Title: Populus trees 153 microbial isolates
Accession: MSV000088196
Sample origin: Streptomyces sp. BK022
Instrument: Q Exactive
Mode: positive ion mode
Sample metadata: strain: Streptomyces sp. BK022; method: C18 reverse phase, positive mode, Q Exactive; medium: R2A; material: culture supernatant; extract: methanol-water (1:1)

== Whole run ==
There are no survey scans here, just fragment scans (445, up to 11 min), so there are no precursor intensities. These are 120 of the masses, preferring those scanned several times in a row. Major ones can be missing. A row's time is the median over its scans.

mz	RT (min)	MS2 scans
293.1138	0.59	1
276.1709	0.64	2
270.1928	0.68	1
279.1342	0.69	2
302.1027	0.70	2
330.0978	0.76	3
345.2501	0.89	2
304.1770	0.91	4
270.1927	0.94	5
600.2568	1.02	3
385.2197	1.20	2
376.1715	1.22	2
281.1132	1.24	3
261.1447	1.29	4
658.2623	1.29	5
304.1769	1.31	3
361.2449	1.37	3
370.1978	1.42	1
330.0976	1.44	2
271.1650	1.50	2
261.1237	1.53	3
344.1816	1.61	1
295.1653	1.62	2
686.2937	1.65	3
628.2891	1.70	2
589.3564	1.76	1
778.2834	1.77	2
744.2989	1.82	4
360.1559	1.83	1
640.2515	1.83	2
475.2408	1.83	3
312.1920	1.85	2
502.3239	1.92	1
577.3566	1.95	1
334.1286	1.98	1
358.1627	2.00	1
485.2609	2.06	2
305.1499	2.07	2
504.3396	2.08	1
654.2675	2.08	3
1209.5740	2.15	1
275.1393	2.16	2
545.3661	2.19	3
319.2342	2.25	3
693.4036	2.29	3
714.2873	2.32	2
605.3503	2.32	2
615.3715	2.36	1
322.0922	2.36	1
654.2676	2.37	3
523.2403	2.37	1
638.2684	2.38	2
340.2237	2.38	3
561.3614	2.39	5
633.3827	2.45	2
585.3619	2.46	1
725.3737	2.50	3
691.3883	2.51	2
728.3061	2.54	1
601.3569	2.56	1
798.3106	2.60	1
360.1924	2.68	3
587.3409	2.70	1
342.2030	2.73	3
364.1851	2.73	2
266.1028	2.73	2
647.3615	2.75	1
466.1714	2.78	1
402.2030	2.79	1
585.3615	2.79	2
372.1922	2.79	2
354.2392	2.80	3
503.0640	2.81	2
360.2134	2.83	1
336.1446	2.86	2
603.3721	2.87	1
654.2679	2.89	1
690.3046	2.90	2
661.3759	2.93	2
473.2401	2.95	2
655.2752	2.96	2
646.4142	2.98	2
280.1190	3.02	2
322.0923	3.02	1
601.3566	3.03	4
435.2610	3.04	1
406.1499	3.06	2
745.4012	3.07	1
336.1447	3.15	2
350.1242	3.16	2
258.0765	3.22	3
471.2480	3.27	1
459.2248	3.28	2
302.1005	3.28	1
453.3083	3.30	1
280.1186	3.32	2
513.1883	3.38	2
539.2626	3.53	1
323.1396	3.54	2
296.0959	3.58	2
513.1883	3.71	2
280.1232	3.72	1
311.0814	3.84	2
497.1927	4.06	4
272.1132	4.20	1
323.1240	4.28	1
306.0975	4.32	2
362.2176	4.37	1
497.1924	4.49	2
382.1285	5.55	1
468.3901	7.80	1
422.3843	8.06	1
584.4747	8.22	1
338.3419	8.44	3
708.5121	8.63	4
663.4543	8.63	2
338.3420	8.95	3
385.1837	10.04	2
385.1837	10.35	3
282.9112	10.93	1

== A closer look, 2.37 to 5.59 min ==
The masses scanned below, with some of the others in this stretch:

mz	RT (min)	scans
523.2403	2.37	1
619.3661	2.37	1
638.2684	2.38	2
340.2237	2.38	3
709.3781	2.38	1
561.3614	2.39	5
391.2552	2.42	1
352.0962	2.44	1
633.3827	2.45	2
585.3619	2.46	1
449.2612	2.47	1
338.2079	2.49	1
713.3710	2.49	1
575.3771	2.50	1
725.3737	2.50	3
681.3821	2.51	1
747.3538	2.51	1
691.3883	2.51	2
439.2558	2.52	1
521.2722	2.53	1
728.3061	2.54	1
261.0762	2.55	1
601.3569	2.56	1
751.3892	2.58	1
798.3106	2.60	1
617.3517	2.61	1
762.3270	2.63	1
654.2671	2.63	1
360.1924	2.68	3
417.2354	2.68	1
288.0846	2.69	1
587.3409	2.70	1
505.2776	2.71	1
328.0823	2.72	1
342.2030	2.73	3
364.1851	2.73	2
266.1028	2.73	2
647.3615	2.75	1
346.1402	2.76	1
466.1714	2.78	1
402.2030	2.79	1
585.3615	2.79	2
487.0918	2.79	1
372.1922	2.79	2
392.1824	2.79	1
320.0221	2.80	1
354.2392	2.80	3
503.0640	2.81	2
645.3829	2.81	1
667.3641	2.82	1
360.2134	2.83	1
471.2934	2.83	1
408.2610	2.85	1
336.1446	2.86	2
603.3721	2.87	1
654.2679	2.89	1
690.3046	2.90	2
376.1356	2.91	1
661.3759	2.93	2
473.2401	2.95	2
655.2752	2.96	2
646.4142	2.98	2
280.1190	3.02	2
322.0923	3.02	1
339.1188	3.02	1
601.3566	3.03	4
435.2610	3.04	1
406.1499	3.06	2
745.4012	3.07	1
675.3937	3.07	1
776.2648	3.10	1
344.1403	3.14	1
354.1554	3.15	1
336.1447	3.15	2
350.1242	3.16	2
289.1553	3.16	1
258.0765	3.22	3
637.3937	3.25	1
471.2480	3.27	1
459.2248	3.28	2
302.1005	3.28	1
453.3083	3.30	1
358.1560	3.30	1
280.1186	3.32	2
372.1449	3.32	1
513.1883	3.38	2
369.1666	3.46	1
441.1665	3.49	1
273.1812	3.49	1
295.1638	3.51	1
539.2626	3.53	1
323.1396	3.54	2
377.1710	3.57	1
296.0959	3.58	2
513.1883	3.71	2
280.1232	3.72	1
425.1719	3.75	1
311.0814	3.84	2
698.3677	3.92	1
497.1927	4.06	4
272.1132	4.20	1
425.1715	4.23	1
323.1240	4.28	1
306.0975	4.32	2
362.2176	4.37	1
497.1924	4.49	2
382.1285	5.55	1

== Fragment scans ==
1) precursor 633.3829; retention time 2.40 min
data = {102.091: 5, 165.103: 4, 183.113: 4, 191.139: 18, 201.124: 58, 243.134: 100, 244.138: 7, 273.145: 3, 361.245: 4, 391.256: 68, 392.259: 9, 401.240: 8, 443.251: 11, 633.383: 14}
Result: Likely formula C28H52N6O10 ([M+H]+, ion C28H53N6O10+).
Structure candidates for C28H52N6O10 [M+H]+, most likely first:
CC(=O)N(O)CCCCCNC(=O)CCC(=O)N(O)CCCCCNC(=O)CCC(=O)N(O)CCCCCNC(=O)C(C)O (in silico) (0.20)
other (0.80)
Peak formulas, by exact mass:
633.383 precursor
443.251 C20H35N4O7+
391.256 C17H35N4O6+
361.245 C16H33N4O5+
243.134 C11H19N2O4+
201.124 C9H17N2O3+
191.139 C8H19N2O3+
165.103 C9H13N2O+
102.091 C5H12NO+

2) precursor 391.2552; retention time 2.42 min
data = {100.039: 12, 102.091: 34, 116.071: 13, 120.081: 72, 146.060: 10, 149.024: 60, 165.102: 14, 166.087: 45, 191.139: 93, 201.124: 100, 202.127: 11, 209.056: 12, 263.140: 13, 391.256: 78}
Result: Ion formula probably C17H35N4O6+. May be an in-source fragment.
Peak formulas, by exact mass:
391.256 precursor
263.140 C14H19N2O3+
209.056 C9H9N2O4+
201.124 C9H17N2O3+
191.139 C8H19N2O3+
166.087 C9H12NO2+
165.102 C9H13N2O+
149.024 C8H5O3+
146.060 C9H8NO+
120.081 C8H10N+
116.071 C5H10NO2+
102.091 C5H12NO+
100.039 C4H6NO2+

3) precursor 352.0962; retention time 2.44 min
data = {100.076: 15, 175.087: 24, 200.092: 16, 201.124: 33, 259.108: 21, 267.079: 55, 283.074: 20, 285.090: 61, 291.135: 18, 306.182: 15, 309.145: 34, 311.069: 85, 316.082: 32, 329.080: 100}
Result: By mass alone: 100.076 C5H10NO+.

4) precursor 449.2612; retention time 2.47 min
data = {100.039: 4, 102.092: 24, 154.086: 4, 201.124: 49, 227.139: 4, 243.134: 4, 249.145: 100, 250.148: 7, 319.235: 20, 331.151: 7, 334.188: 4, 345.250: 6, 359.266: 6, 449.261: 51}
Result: Likely formula C19H36N4O8 ([M+H]+, ion C19H37N4O8+). Class: Fatty Acyls.
Peak formulas, by exact mass:
449.261 precursor
359.266 C17H35N4O4+ (C2H2O4 lost)
345.250 C16H33N4O4+
331.151 C14H23N2O7+
319.235 C14H31N4O4+
249.145 C10H21N2O5+
201.124 C9H17N2O3+
102.092 C5H12NO+
100.039 C4H6NO2+

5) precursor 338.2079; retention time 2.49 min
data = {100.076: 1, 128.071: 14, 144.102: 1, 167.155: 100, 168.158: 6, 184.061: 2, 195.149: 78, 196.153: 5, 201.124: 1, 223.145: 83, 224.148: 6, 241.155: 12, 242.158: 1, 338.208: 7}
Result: Likely formula C17H27N3O4 ([M+H]+, ion C17H28N3O4+).
Peak formulas, by exact mass:
338.208 precursor
241.155 C12H21N2O3+ (C5H7NO lost)
223.145 C12H19N2O2+
195.149 C11H19N2O+
167.155 C10H19N2+
128.071 C6H10NO2+

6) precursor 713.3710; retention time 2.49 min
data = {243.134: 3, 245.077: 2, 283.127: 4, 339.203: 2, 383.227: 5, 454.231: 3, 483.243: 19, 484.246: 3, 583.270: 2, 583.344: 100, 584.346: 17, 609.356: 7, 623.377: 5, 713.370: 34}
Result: Ion formula probably C30H54N6NaO12+. Another ion of the same compound would help confirm this.

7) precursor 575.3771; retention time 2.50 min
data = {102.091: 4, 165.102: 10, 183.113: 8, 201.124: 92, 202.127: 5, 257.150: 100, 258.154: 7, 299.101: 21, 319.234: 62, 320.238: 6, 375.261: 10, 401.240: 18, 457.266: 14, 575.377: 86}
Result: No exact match. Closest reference: deferoxamine, CC(=O)N(O)CCCCCNC(=O)CCC(=O)N(O)CCCCCNC(=O)CCC(=O)N(O)CCCCCN ([M+H]+ 561.3606), shifted by +14.0157 (+CH2). Formula C26H50N6O8, [M+H]+. Most simply one more CH2 (methylated form or homolog), position undetermined. Treat the relationship as a lead only.
Peak formulas, by exact mass:
575.377 precursor
457.266 C21H37N4O7+
401.240 C18H33N4O6+
375.261 C17H35N4O5+
319.234 C14H31N4O4+
257.150 C12H21N2O4+
201.124 C9H17N2O3+
183.113 C9H15N2O2+
165.102 C9H13N2O+
102.091 C5H12NO+

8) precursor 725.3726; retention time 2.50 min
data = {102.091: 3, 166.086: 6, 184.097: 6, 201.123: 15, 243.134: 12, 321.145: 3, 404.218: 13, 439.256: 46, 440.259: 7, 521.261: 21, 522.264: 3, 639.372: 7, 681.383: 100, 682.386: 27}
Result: Neutral losses: CO2 to 681.383.

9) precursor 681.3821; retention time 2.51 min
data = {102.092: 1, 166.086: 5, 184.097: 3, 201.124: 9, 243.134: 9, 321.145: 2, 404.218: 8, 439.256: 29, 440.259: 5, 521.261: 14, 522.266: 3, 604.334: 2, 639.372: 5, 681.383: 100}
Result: Likely formula C32H52N6O10 ([M+H]+, ion C32H53N6O10+).
Peak formulas, by exact mass:
681.383 precursor
639.372 C30H51N6O9+ (C2H2O lost)
604.334 C30H46N5O8+ (C2H7NO2 lost)
521.261 C25H37N4O8+
404.218 C21H30N3O5+
243.134 C11H19N2O4+
201.124 C9H17N2O3+
184.097 C9H14NO3+
166.086 C9H12NO2+
102.092 C5H12NO+

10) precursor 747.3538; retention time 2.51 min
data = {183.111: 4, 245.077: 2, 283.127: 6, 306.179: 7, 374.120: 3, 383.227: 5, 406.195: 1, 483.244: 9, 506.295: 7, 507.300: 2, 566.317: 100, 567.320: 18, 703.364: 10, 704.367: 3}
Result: Candidate ion formulas, none certain: C34H55N2O16+, score 0.16. Neutral losses: CO2 to 703.364.

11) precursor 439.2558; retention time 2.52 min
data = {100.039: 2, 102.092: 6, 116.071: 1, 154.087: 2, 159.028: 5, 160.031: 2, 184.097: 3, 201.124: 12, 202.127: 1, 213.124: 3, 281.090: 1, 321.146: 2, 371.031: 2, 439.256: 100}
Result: Ion formula probably C21H35N4O6+.
Peak formulas, by exact mass:
439.256 precursor
321.146 C16H21N2O5+
213.124 C10H17N2O3+
201.124 C9H17N2O3+
184.097 C9H14NO3+
159.028 C4H5N3O4+•
154.087 C8H12NO2+
116.071 C5H10NO2+
102.092 C5H12NO+
100.039 C4H6NO2+

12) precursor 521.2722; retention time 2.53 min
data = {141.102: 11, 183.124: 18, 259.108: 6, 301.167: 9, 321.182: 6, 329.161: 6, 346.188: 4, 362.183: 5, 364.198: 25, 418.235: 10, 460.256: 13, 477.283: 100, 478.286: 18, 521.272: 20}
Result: Ion formula probably C24H37N6O7+.
Peak formulas, by exact mass:
521.272 precursor
477.283 C23H37N6O5+ (CO2 lost)
460.256 C23H34N5O5+ (CH3NO2 lost)
418.235 C22H32N3O5+
364.198 C17H26N5O4+
362.183 C17H24N5O4+
346.188 C17H24N5O3+
321.182 C17H25N2O4+
301.167 C16H21N4O2+
259.108 C14H15N2O3+
183.124 C8H15N4O+
141.102 C7H13N2O+

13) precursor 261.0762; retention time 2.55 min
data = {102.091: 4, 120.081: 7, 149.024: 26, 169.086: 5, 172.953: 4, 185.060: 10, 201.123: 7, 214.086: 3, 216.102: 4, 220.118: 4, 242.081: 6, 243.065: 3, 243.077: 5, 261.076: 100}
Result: Neutral losses: H2O to 243.065. By mass alone: 102.091 C5H12NO+.

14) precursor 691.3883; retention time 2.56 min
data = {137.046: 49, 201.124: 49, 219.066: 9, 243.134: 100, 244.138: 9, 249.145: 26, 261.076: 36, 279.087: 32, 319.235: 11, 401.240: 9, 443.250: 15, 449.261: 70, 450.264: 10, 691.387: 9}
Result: Ion formula probably C30H55N6O12+.
Peak formulas, by exact mass:
691.387 precursor
449.261 C19H37N4O8+
319.235 C14H31N4O4+
279.087 C14H15O6+
261.076 C14H13O5+
249.145 C10H21N2O5+
243.134 C11H19N2O4+
219.066 C12H11O4+
201.124 C9H17N2O3+
137.046 C5H5N4O+

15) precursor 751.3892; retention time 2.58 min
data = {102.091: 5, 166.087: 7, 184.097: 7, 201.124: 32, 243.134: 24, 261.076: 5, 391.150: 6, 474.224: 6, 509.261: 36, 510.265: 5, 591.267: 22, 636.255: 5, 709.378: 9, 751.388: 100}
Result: Neutral losses: C2H2O to 709.378. By mass alone: 166.087 C9H12NO2+, 102.091 C5H12NO+.

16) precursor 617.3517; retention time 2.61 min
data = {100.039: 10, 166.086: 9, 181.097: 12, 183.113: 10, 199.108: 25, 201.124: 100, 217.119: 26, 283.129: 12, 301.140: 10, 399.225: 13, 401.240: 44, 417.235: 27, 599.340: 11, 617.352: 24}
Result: Tentatively O=C1CCC(=O)N(O)CCCCCNC(=O)CCC(=O)N(O)CCCCCN(O)C(=O)CCC(=O)N(O)CCCCCN1 or a related isomer (C27H48N6O10, [M+H]+).
Peak formulas, by exact mass:
617.352 precursor
599.340 C27H47N6O9+ (H2O lost)
417.235 C18H33N4O7+
301.140 C13H21N2O6+
283.129 C13H19N2O5+
217.119 C9H17N2O4+
201.124 C9H17N2O3+
199.108 C9H15N2O3+
183.113 C9H15N2O2+
181.097 C9H13N2O2+
166.086 C9H12NO2+
100.039 C4H6NO2+

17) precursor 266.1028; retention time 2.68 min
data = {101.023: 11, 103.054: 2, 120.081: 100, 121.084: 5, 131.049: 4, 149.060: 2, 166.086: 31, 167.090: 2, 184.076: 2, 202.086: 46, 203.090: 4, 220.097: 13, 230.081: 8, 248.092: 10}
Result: [M+H]+ of C13H15NO5, probably N-succinyl-phenylalanine, O=C(O)CCC(=O)NC(Cc1ccccc1)C(=O)O.
Structure candidates for C13H15NO5 [M+H]+, most likely first:
N-succinyl-phenylalanine, O=C(O)CCC(=O)NC(Cc1ccccc1)C(=O)O (0.74)
other (0.26)
Peak formulas, by exact mass:
248.092 C13H14NO4+ (H2O lost)
230.081 C13H12NO3+ (2 H2O lost)
220.097 C12H14NO3+ (CH2O2 lost)
202.086 C12H12NO2+ (CH2O2 + H2O lost)
166.086 C9H12NO2+
120.081 C8H10N+ phenylalanine immonium
101.023 C4H5O3+

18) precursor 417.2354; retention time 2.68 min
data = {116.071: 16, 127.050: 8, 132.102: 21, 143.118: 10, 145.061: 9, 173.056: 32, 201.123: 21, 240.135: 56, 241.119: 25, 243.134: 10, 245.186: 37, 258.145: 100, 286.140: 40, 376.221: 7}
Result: Likely formula C18H32N4O7 ([M+H]+, ion C18H33N4O7+). Class: Polypeptides.
Peak formulas, by exact mass:
286.140 C12H20N3O5+
258.145 C11H20N3O4+
245.186 C12H25N2O3+
243.134 C11H19N2O4+
241.119 C11H17N2O4+
240.135 C11H18N3O3+
201.123 C9H17N2O3+
173.056 C6H9N2O4+
145.061 C5H9N2O3+
143.118 C7H15N2O+
132.102 C6H14NO2+
127.050 C5H7N2O2+
116.071 C5H10NO2+

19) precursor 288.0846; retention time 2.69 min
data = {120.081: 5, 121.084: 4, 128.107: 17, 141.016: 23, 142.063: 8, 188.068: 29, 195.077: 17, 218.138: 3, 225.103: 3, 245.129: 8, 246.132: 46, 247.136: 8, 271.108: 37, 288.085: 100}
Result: Appears at about the same time as scan 17, and together they fit one molecule, C13H15NO5, as [M+H]+ there and [M+Na]+ here. The ion is then C13H15NNaO5+.

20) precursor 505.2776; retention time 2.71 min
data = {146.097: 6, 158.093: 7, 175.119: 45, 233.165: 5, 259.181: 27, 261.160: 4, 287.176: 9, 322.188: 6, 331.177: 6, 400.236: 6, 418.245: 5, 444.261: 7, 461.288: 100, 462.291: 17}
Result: Likely formula C24H36N6O6 ([M+H]+, ion C24H37N6O6+).
Peak formulas, by exact mass:
461.288 C23H37N6O4+ (CO2 lost)
444.261 C23H34N5O4+ (CH3NO2 lost)
418.245 C21H32N5O4+ (C3H5NO2 lost)
400.236 C21H30N5O3+
331.177 C17H23N4O3+
322.188 C15H24N5O3+
287.176 C17H23N2O2+
259.181 C16H23N2O+
233.165 C14H21N2O+
175.119 C6H15N4O2+
158.093 C6H12N3O2+
146.097 C10H12N+

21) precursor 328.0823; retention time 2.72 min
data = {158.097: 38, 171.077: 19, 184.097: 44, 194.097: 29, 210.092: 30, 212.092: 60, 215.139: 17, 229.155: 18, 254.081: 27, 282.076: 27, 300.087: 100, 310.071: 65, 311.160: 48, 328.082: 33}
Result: Likely formula C17H13NO6 ([M+H]+, ion C17H14NO6+).
Peak formulas, by exact mass:
328.082 precursor
310.071 C17H12NO5+ (H2O lost)
300.087 C16H14NO5+ (CO lost)
282.076 C16H12NO4+ (CH2O2 lost)
254.081 C15H12NO3+ (C2H2O3 lost)
210.092 C14H12NO+
194.097 C14H12N+

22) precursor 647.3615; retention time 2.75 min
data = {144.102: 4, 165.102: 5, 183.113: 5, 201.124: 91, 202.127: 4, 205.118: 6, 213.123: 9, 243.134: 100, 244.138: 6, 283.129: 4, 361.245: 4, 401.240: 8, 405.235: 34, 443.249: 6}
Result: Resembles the [M+H]+ spectrum of deferoxamine (CC(=O)N(O)CCCCCNC(=O)CCC(=O)N(O)CCCCCNC(=O)CCC(=O)N(O)CCCCCN, m/z 561.3606); the precursor differs by +C3H2O3. Ion C28H51N6O11+, neutral C28H50N6O11. The formula is firmer than the structure.
Peak formulas, by exact mass:
443.249 C19H39O11+
405.235 C17H33N4O7+
361.245 C16H33N4O5+
243.134 C11H19N2O4+
205.118 C8H17N2O4+
201.124 C9H17N2O3+
183.113 C9H15N2O2+
165.102 C9H13N2O+
144.102 C7H14NO2+

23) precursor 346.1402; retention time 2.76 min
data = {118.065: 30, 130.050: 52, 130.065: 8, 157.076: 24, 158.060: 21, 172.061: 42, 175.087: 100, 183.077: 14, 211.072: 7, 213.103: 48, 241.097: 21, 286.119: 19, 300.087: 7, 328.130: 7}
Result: Likely formula C17H19N3O5 ([M+H]+, ion C17H20N3O5+).
Peak formulas, by exact mass:
328.130 C17H18N3O4+ (H2O lost)
300.087 C16H14NO5+ (CH6N2 lost)
286.119 C15H16N3O3+ (C2H4O2 lost)
241.097 C14H13N2O2+
213.103 C13H13N2O+
211.072 C9H11N2O4+
183.077 C8H11N2O3+
175.087 C10H11N2O+
172.061 C7H10NO4+
158.060 C10H8NO+
157.076 C10H9N2+
130.065 C9H8N+
130.050 C5H8NO3+
118.065 C8H8N+

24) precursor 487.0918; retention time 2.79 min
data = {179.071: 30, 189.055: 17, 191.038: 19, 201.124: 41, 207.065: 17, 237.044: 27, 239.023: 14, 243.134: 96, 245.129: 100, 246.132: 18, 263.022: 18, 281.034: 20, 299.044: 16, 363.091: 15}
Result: No annotation.

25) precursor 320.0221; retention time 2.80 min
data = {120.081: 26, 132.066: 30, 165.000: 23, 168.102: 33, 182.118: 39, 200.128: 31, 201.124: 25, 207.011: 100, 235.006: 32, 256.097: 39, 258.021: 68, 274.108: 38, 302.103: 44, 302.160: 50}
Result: No annotation.

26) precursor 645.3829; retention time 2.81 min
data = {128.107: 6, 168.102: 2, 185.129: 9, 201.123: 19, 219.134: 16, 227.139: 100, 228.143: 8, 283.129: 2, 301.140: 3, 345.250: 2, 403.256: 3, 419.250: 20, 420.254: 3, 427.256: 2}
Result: Likely formula C29H52N6O10 ([M+H]+, ion C29H53N6O10+).
Structure candidates for C29H52N6O10 [M+H]+, most likely first:
CC(=O)NCCCCCNC(=O)CCC(=O)N(O)CCCCCNC(=O)CCC(=O)N(O)CCCCCNC(=O)CCC(=O)O (in silico) (0.22)
CC(=O)N(O)CCCCCNC(=O)CCC(=O)N(O)CCCCCNC(=O)CCC(=O)N(O)CCCCCNC(=O)CCC=O (0.05)
other (0.73)
Peak formulas, by exact mass:
419.250 C18H35N4O7+
227.139 C11H19N2O3+
219.134 C9H19N2O4+
201.123 C9H17N2O3+
185.129 C9H17N2O2+
128.107 C7H14NO+

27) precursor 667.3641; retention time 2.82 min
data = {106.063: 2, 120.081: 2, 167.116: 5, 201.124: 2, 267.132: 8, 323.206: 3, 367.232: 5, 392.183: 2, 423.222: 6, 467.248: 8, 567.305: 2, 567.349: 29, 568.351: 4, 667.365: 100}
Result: Elutes with scan 26, and together they fit one molecule, C29H52N6O10, as [M+H]+ there and [M+Na]+ here. That would make the ion C29H52N6NaO10+.
Peak formulas, by exact mass:
667.365 precursor
567.305 C27H43N4O9+
392.183 C19H26N3O6+
201.124 C9H17N2O3+
167.116 C7H16N2NaO+
120.081 C8H10N+
106.063 C5H9NNa+

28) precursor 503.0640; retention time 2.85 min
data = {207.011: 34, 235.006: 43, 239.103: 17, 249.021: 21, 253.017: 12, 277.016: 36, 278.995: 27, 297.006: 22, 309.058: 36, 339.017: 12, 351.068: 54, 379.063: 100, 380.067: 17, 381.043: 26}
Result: Likely metal adduct ion.

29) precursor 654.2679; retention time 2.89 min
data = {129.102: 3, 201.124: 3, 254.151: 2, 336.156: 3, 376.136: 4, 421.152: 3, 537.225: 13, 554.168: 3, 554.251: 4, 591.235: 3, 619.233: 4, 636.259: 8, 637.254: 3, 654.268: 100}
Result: Level 4: C31H36FN7O8 | [M+H]+.
Peak formulas, by exact mass:
654.268 precursor
636.259 C31H35FN7O7+ (H2O lost)
619.233 C31H32FN6O7+ (H2O + NH3 lost)
591.235 C30H32FN6O6+ (CH5NO2 lost)
554.168 C26H25FN5O8+
201.124 C9H17N2O3+
129.102 C6H13N2O+

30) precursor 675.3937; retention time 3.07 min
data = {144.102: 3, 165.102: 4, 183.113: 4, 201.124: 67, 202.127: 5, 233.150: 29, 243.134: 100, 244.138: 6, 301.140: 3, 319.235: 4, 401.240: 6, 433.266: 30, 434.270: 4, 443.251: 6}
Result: Formula only (level 4): C30H54N6O11, [M+H]+.
Peak formulas, by exact mass:
433.266 C19H37N4O7+
243.134 C11H19N2O4+
233.150 C10H21N2O4+
201.124 C9H17N2O3+
165.102 C9H13N2O+

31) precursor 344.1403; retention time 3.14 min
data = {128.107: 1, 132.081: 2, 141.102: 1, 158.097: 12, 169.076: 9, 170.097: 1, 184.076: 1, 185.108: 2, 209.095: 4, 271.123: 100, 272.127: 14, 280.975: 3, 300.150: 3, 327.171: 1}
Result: Candidate ion formulas, none certain: C21H18N3O2+, score 0.09. By mass alone: 158.097 C11H12N+.

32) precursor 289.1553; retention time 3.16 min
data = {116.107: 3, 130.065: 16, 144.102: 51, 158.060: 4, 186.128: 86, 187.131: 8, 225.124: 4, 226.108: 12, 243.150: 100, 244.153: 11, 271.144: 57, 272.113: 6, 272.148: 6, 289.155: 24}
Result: Likely formula C16H20N2O3 ([M+H]+, ion C16H21N2O3+).
Peak formulas, by exact mass:
289.155 precursor
271.144 C16H19N2O2+ (H2O lost)
243.150 C15H19N2O+ (CH2O2 lost)
225.124 C11H17N2O3+ (C5H4 lost)
186.128 C13H16N+
144.102 C7H14NO2+
130.065 C9H8N+

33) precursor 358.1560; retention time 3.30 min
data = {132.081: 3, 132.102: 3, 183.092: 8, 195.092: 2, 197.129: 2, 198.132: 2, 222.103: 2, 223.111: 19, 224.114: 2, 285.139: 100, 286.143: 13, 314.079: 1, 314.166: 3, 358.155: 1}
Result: Candidate ion formulas, none certain: C22H20N3O2+, score 0.11; C19H21FN3O3+, score 0.09.

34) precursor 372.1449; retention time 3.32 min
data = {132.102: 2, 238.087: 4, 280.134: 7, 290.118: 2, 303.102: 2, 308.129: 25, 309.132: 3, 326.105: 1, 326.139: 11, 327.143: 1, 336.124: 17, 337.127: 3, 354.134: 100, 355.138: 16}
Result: Likely formula C20H21NO6 ([M+H]+, ion C20H22NO6+).
Peak formulas, by exact mass:
354.134 C20H20NO5+ (H2O lost)
336.124 C20H18NO4+ (2 H2O lost)
326.139 C19H20NO4+ (CH2O2 lost)
308.129 C19H18NO3+ (CH2O2 + H2O lost)
280.134 C18H18NO2+ (C2H4O4 lost)
238.087 C15H12NO2+

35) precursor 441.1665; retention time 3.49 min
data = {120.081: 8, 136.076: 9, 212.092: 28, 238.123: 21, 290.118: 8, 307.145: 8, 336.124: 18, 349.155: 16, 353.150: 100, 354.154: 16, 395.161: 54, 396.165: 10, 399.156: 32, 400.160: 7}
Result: Ion formula probably C23H25N2O7+.
Peak formulas, by exact mass:
399.156 C21H23N2O6+ (C2H2O lost)
395.161 C22H23N2O5+ (CH2O2 lost)
353.150 C20H21N2O4+ (C3H4O3 lost)
349.155 C21H21N2O3+ (C2H4O4 lost)
336.124 C20H18NO4+
307.145 C19H19N2O2+
290.118 C19H16NO2+
238.123 C16H16NO+
212.092 C10H14NO4+
136.076 C8H10NO+
120.081 C8H10N+

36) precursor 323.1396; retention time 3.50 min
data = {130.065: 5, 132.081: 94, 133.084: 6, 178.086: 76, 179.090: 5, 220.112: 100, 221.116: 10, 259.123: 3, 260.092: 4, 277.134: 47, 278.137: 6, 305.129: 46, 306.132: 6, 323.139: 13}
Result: Likely formula C19H18N2O3 ([M+H]+, ion C19H19N2O3+).
Structure candidates for C19H18N2O3 [M+H]+, most likely first:
O=C(CNC(Cc1ccccc1)C(=O)O)c1c[nH]c2ccccc12 (in silico) (0.19)
other (0.81)
Peak formulas, by exact mass:
323.139 precursor
305.129 C19H17N2O2+ (H2O lost)
277.134 C18H17N2O+ (CH2O2 lost)
220.112 C16H14N+
178.086 C10H12NO2+
132.081 C9H10N+
130.065 C9H8N+

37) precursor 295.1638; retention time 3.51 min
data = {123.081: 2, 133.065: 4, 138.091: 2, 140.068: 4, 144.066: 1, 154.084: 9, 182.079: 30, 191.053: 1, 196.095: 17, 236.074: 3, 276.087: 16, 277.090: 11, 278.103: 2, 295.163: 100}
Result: By mass alone: 138.091 C8H12NO+, 123.081 C8H11O+.

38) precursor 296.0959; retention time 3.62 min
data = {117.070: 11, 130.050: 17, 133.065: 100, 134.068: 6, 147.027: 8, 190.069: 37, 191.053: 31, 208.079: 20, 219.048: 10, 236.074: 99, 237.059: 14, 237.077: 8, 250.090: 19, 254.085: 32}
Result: Likely formula C14H17NO4S ([M+H]+, ion C14H18NO4S+).
Peak formulas, by exact mass:
254.085 C12H16NO3S+ (C2H2O lost)
250.090 C13H16NO2S+ (CH2O2 lost)
237.059 C12H13O3S+ (C2H5NO lost)
236.074 C12H14NO2S+ (C2H4O2 lost)
219.048 C12H11O2S+ (C2H7NO2 lost)
208.079 C11H14NOS+ (C3H4O3 lost)
191.053 C11H11OS+
190.069 C11H12NS+
147.027 C9H7S+
133.065 C9H9O+
130.050 C5H8NO3+
117.070 C9H9+

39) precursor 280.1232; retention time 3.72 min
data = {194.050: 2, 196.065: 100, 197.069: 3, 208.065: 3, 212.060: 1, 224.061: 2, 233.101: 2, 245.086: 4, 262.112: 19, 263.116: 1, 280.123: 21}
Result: Likely formula C12H17N5OS ([M+H]+, ion C12H18N5OS+).
Structure candidates for C12H17N5OS [M+H]+, most likely first:
CSc1nc(NCC=C(C)CO)c2c(ncn2C)n1 (0.19)
CSc1nc(NCC=C(C)CO)c2ncn(C)c2n1 (in silico) (0.06)
CSc1nc(N(C)CC=C(C)CO)c2[nH]cnc2n1 (in silico) (0.04)
other (0.71)
Peak formulas, by exact mass:
280.123 precursor
262.112 C12H16N5S+ (H2O lost)
196.065 C7H10N5S+ (C5H8O lost)

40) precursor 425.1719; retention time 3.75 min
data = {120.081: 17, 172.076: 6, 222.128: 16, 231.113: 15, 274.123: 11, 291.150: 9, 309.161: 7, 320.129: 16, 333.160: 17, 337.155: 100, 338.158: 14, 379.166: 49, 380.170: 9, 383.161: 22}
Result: Likely formula C23H24N2O6 ([M+H]+, ion C23H25N2O6+).
Peak formulas, by exact mass:
383.161 C21H23N2O5+ (C2H2O lost)
379.166 C22H23N2O4+ (CH2O2 lost)
337.155 C20H21N2O3+ (C3H4O3 lost)
333.160 C21H21N2O2+ (C2H4O4 lost)
320.129 C20H18NO3+
309.161 C19H21N2O2+
291.150 C19H19N2O+
274.123 C19H16NO+
231.113 C13H15N2O2+
222.128 C16H16N+
172.076 C11H10NO+
120.081 C8H10N+

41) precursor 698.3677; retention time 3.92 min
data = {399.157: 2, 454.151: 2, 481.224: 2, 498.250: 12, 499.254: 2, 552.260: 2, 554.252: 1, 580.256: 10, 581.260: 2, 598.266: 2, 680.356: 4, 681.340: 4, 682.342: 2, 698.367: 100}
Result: Ion C35H49FN7O7+; neutral C35H48FN7O7, RDBE 15; structure open.
Peak formulas, by exact mass:
698.367 precursor
681.340 C35H46FN6O7+ (NH3 lost)
680.356 C35H47FN7O6+ (H2O lost)
598.266 C30H37FN5O7+
580.256 C30H35FN5O6+
554.252 C27H33FN7O5+
454.151 C22H22N4O7+•

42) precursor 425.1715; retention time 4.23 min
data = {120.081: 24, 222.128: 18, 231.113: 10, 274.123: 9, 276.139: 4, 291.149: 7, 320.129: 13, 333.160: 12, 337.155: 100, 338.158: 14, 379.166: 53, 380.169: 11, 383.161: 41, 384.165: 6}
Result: Likely formula C23H24N2O6 ([M+H]+, ion C23H25N2O6+).
Peak formulas, by exact mass:
383.161 C21H23N2O5+ (C2H2O lost)
379.166 C22H23N2O4+ (CH2O2 lost)
337.155 C20H21N2O3+ (C3H4O3 lost)
333.160 C21H21N2O2+ (C2H4O4 lost)
320.129 C20H18NO3+
291.149 C19H19N2O+
276.139 C19H18NO+
274.123 C19H16NO+
231.113 C13H15N2O2+
222.128 C16H16N+
120.081 C8H10N+

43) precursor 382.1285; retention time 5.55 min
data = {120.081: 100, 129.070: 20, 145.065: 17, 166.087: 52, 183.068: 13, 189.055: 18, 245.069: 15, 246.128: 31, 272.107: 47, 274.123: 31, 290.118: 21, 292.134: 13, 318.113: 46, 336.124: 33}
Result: Composition C21H20NO6+; not identified further. Class: Carboxylic acids and derivatives.
Peak formulas, by exact mass:
336.124 C20H18NO4+ (CH2O2 lost)
318.113 C20H16NO3+ (CH2O2 + H2O lost)
292.134 C19H18NO2+ (C2H2O4 lost)
290.118 C19H16NO2+ (C2H4O4 lost)
274.123 C19H16NO+
272.107 C19H14NO+
246.128 C18H16N+
245.069 C13H11NO4+•
189.055 C11H9O3+
183.068 C12H9NO+•
166.087 C9H12NO2+
145.065 C10H9O+
129.070 C10H9+
120.081 C8H10N+

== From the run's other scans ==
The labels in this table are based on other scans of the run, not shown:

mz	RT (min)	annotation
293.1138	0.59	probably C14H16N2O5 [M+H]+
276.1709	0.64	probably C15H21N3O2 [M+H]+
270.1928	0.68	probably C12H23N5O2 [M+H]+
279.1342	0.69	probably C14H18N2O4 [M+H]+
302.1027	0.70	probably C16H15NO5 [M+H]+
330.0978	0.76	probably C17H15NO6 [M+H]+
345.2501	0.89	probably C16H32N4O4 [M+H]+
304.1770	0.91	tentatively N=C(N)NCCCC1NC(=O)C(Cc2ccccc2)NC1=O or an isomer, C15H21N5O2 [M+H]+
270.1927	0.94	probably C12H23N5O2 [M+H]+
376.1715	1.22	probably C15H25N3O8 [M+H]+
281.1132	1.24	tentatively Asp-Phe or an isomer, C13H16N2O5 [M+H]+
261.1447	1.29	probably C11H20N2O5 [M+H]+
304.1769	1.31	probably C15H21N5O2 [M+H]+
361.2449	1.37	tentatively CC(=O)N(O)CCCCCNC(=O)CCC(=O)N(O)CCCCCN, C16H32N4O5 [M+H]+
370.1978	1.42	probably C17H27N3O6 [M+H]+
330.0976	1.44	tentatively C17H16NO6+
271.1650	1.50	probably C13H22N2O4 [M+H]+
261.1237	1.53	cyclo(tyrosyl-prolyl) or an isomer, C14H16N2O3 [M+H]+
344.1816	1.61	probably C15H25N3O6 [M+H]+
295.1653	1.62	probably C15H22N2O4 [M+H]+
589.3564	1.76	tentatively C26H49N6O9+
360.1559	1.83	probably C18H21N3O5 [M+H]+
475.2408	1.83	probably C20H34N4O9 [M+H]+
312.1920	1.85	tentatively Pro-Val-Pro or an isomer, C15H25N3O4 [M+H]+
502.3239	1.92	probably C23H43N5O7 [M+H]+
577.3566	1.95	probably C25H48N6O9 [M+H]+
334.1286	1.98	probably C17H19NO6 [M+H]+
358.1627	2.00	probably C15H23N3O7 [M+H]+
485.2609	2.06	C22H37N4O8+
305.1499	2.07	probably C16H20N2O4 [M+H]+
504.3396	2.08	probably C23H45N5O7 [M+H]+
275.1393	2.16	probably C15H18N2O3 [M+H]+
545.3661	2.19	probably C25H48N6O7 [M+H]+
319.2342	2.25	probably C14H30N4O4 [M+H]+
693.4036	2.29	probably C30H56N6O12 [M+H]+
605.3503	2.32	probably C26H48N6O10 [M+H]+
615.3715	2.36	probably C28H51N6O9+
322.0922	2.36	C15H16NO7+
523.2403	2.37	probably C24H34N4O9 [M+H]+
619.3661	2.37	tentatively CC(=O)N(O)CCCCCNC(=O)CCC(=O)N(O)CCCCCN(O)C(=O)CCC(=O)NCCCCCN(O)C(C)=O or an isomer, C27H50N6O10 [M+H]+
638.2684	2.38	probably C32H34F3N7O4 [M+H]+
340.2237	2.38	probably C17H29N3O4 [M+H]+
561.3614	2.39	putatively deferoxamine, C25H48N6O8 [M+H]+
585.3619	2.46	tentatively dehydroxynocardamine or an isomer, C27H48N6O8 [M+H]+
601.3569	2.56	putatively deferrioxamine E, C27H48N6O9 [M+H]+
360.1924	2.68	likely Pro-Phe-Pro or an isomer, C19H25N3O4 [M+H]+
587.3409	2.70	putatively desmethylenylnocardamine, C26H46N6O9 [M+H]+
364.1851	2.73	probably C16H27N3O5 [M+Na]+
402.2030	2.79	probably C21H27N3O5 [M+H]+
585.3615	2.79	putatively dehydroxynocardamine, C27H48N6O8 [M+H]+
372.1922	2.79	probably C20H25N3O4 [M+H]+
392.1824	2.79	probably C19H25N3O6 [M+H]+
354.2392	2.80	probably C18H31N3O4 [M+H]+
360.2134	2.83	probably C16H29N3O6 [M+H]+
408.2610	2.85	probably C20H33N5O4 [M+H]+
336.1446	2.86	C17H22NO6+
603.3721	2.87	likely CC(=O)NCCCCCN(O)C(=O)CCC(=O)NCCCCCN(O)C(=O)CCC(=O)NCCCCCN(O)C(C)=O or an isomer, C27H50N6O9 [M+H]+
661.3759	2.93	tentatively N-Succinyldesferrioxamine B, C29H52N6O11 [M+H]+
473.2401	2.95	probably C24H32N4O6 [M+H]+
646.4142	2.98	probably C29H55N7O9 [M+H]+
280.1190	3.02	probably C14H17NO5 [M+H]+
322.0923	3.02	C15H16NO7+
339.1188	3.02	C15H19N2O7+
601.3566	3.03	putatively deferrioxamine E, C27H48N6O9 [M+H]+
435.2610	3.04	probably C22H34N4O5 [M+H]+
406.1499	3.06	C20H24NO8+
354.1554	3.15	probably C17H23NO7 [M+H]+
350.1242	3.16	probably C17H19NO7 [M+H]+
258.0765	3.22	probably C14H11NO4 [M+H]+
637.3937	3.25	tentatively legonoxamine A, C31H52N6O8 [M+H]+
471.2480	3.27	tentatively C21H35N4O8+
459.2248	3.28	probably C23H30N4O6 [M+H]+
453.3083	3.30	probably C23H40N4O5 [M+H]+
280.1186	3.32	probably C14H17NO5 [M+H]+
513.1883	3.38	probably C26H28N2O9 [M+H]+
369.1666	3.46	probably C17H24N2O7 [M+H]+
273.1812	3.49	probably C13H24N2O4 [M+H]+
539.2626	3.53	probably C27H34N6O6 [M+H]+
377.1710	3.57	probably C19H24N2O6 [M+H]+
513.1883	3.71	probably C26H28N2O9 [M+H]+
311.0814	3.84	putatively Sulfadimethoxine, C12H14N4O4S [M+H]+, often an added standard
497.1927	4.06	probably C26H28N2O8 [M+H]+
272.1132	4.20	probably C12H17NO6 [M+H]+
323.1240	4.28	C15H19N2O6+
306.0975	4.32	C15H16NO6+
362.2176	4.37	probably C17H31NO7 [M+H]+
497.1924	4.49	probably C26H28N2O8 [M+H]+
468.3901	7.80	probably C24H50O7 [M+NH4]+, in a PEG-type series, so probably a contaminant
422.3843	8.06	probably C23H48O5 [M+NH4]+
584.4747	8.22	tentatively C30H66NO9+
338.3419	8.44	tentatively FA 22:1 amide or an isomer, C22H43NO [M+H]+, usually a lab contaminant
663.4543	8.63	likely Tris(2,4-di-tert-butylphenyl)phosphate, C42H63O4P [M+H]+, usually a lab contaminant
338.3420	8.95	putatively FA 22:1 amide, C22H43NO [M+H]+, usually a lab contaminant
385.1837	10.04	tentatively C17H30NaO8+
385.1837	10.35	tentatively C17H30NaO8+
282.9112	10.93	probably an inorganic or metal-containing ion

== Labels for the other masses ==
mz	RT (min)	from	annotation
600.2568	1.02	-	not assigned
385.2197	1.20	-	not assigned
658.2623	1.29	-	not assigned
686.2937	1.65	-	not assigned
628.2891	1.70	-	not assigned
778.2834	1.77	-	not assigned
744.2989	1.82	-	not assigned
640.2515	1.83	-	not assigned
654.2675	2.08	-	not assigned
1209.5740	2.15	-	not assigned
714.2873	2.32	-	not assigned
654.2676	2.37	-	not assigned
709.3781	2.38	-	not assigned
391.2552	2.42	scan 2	tentatively C17H35N4O6+
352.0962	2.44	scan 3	not assigned
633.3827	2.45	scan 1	probably C28H52N6O10 [M+H]+
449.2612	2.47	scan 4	probably C19H36N4O8 [M+H]+
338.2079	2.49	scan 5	probably C17H27N3O4 [M+H]+
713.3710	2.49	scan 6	tentatively C30H54N6NaO12+
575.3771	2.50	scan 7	probably C26H50N6O8 [M+H]+
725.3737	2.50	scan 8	not assigned
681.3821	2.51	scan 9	probably C32H52N6O10 [M+H]+
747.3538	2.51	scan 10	not assigned
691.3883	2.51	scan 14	tentatively C30H55N6O12+
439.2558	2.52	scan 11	tentatively C21H35N4O6+
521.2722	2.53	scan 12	tentatively C24H37N6O7+
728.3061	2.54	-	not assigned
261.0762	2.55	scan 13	not assigned
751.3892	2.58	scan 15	not assigned
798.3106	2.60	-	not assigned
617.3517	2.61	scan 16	tentatively O=C1CCC(=O)N(O)CCCCCNC(=O)CCC(=O)N(O)CCCCCN(O)C(=O)CCC(=O)N(O)CCCCCN1 or an isomer, C27H48N6O10 [M+H]+
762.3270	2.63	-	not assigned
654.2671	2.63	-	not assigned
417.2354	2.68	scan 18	probably C18H32N4O7 [M+H]+
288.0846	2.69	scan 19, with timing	probably [M+Na]+ of the molecule that gives 266.1028 (likely N-succinyl-phenylalanine)
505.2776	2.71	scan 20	probably C24H36N6O6 [M+H]+
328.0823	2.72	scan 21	probably C17H13NO6 [M+H]+
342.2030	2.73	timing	probably [M+H]+ of the molecule that gives 364.1851 (C16H27N3O5)
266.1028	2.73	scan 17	likely N-succinyl-phenylalanine, C13H15NO5 [M+H]+
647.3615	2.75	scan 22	probably C28H50N6O11 [M+H]+
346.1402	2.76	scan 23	probably C17H19N3O5 [M+H]+
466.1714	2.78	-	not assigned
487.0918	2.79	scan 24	not assigned
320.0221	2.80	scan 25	not assigned
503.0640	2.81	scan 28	probably a metal adduct ion
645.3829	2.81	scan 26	probably C29H52N6O10 [M+H]+
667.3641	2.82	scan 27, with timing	probably [M+Na]+ of the molecule that gives 645.3829 (C29H52N6O10)
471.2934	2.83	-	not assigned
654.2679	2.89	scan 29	probably C31H36FN7O8 [M+H]+
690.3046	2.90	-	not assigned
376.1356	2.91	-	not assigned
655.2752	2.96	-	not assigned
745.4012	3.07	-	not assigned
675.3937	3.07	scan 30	probably C30H54N6O11 [M+H]+
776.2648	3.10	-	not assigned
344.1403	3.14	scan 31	not assigned
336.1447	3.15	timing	probably [M+H-H2O]+ of the molecule that gives 354.1554 (C17H23NO7)
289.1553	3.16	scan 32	probably C16H20N2O3 [M+H]+
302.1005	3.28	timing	probably [M+Na]+ of the molecule that gives 280.1186 (C14H17NO5)
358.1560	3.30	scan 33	not assigned
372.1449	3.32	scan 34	probably C20H21NO6 [M+H]+
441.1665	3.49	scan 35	tentatively C23H25N2O7+
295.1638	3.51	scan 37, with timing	probably [M+Na]+ of the molecule that gives 273.1812 (C13H24N2O4)
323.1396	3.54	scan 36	probably C19H18N2O3 [M+H]+
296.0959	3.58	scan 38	probably C14H17NO4S [M+H]+
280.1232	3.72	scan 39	probably C12H17N5OS [M+H]+
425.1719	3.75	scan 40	probably C23H24N2O6 [M+H]+
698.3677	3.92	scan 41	C35H49FN7O7+
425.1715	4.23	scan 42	probably C23H24N2O6 [M+H]+
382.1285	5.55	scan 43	C21H20NO6+
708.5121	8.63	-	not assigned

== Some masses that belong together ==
- At 2.73 min, 2 masses probably come from one molecule, C16H27N3O5: 364.1851 [M+Na]+ and 342.2030 [M+H]+.
- At 2.73 min, 2 masses probably come from one molecule, likely N-succinyl-phenylalanine (C13H15NO5): 266.1028 [M+H]+ and 288.0846 [M+Na]+.
- At 2.81 min, 2 masses probably come from one molecule, C29H52N6O10: 645.3829 [M+H]+ and 667.3641 [M+Na]+.
- At 3.15 min, 2 masses probably come from one molecule, C17H23NO7: 354.1554 [M+H]+ and 336.1447 [M+H-H2O]+.
- At 3.32 min, 2 masses probably come from one molecule, C14H17NO5: 280.1186 [M+H]+ and 302.1005 [M+Na]+.
- At 3.49 min, 2 masses probably come from one molecule, C13H24N2O4: 273.1812 [M+H]+ and 295.1638 [M+Na]+.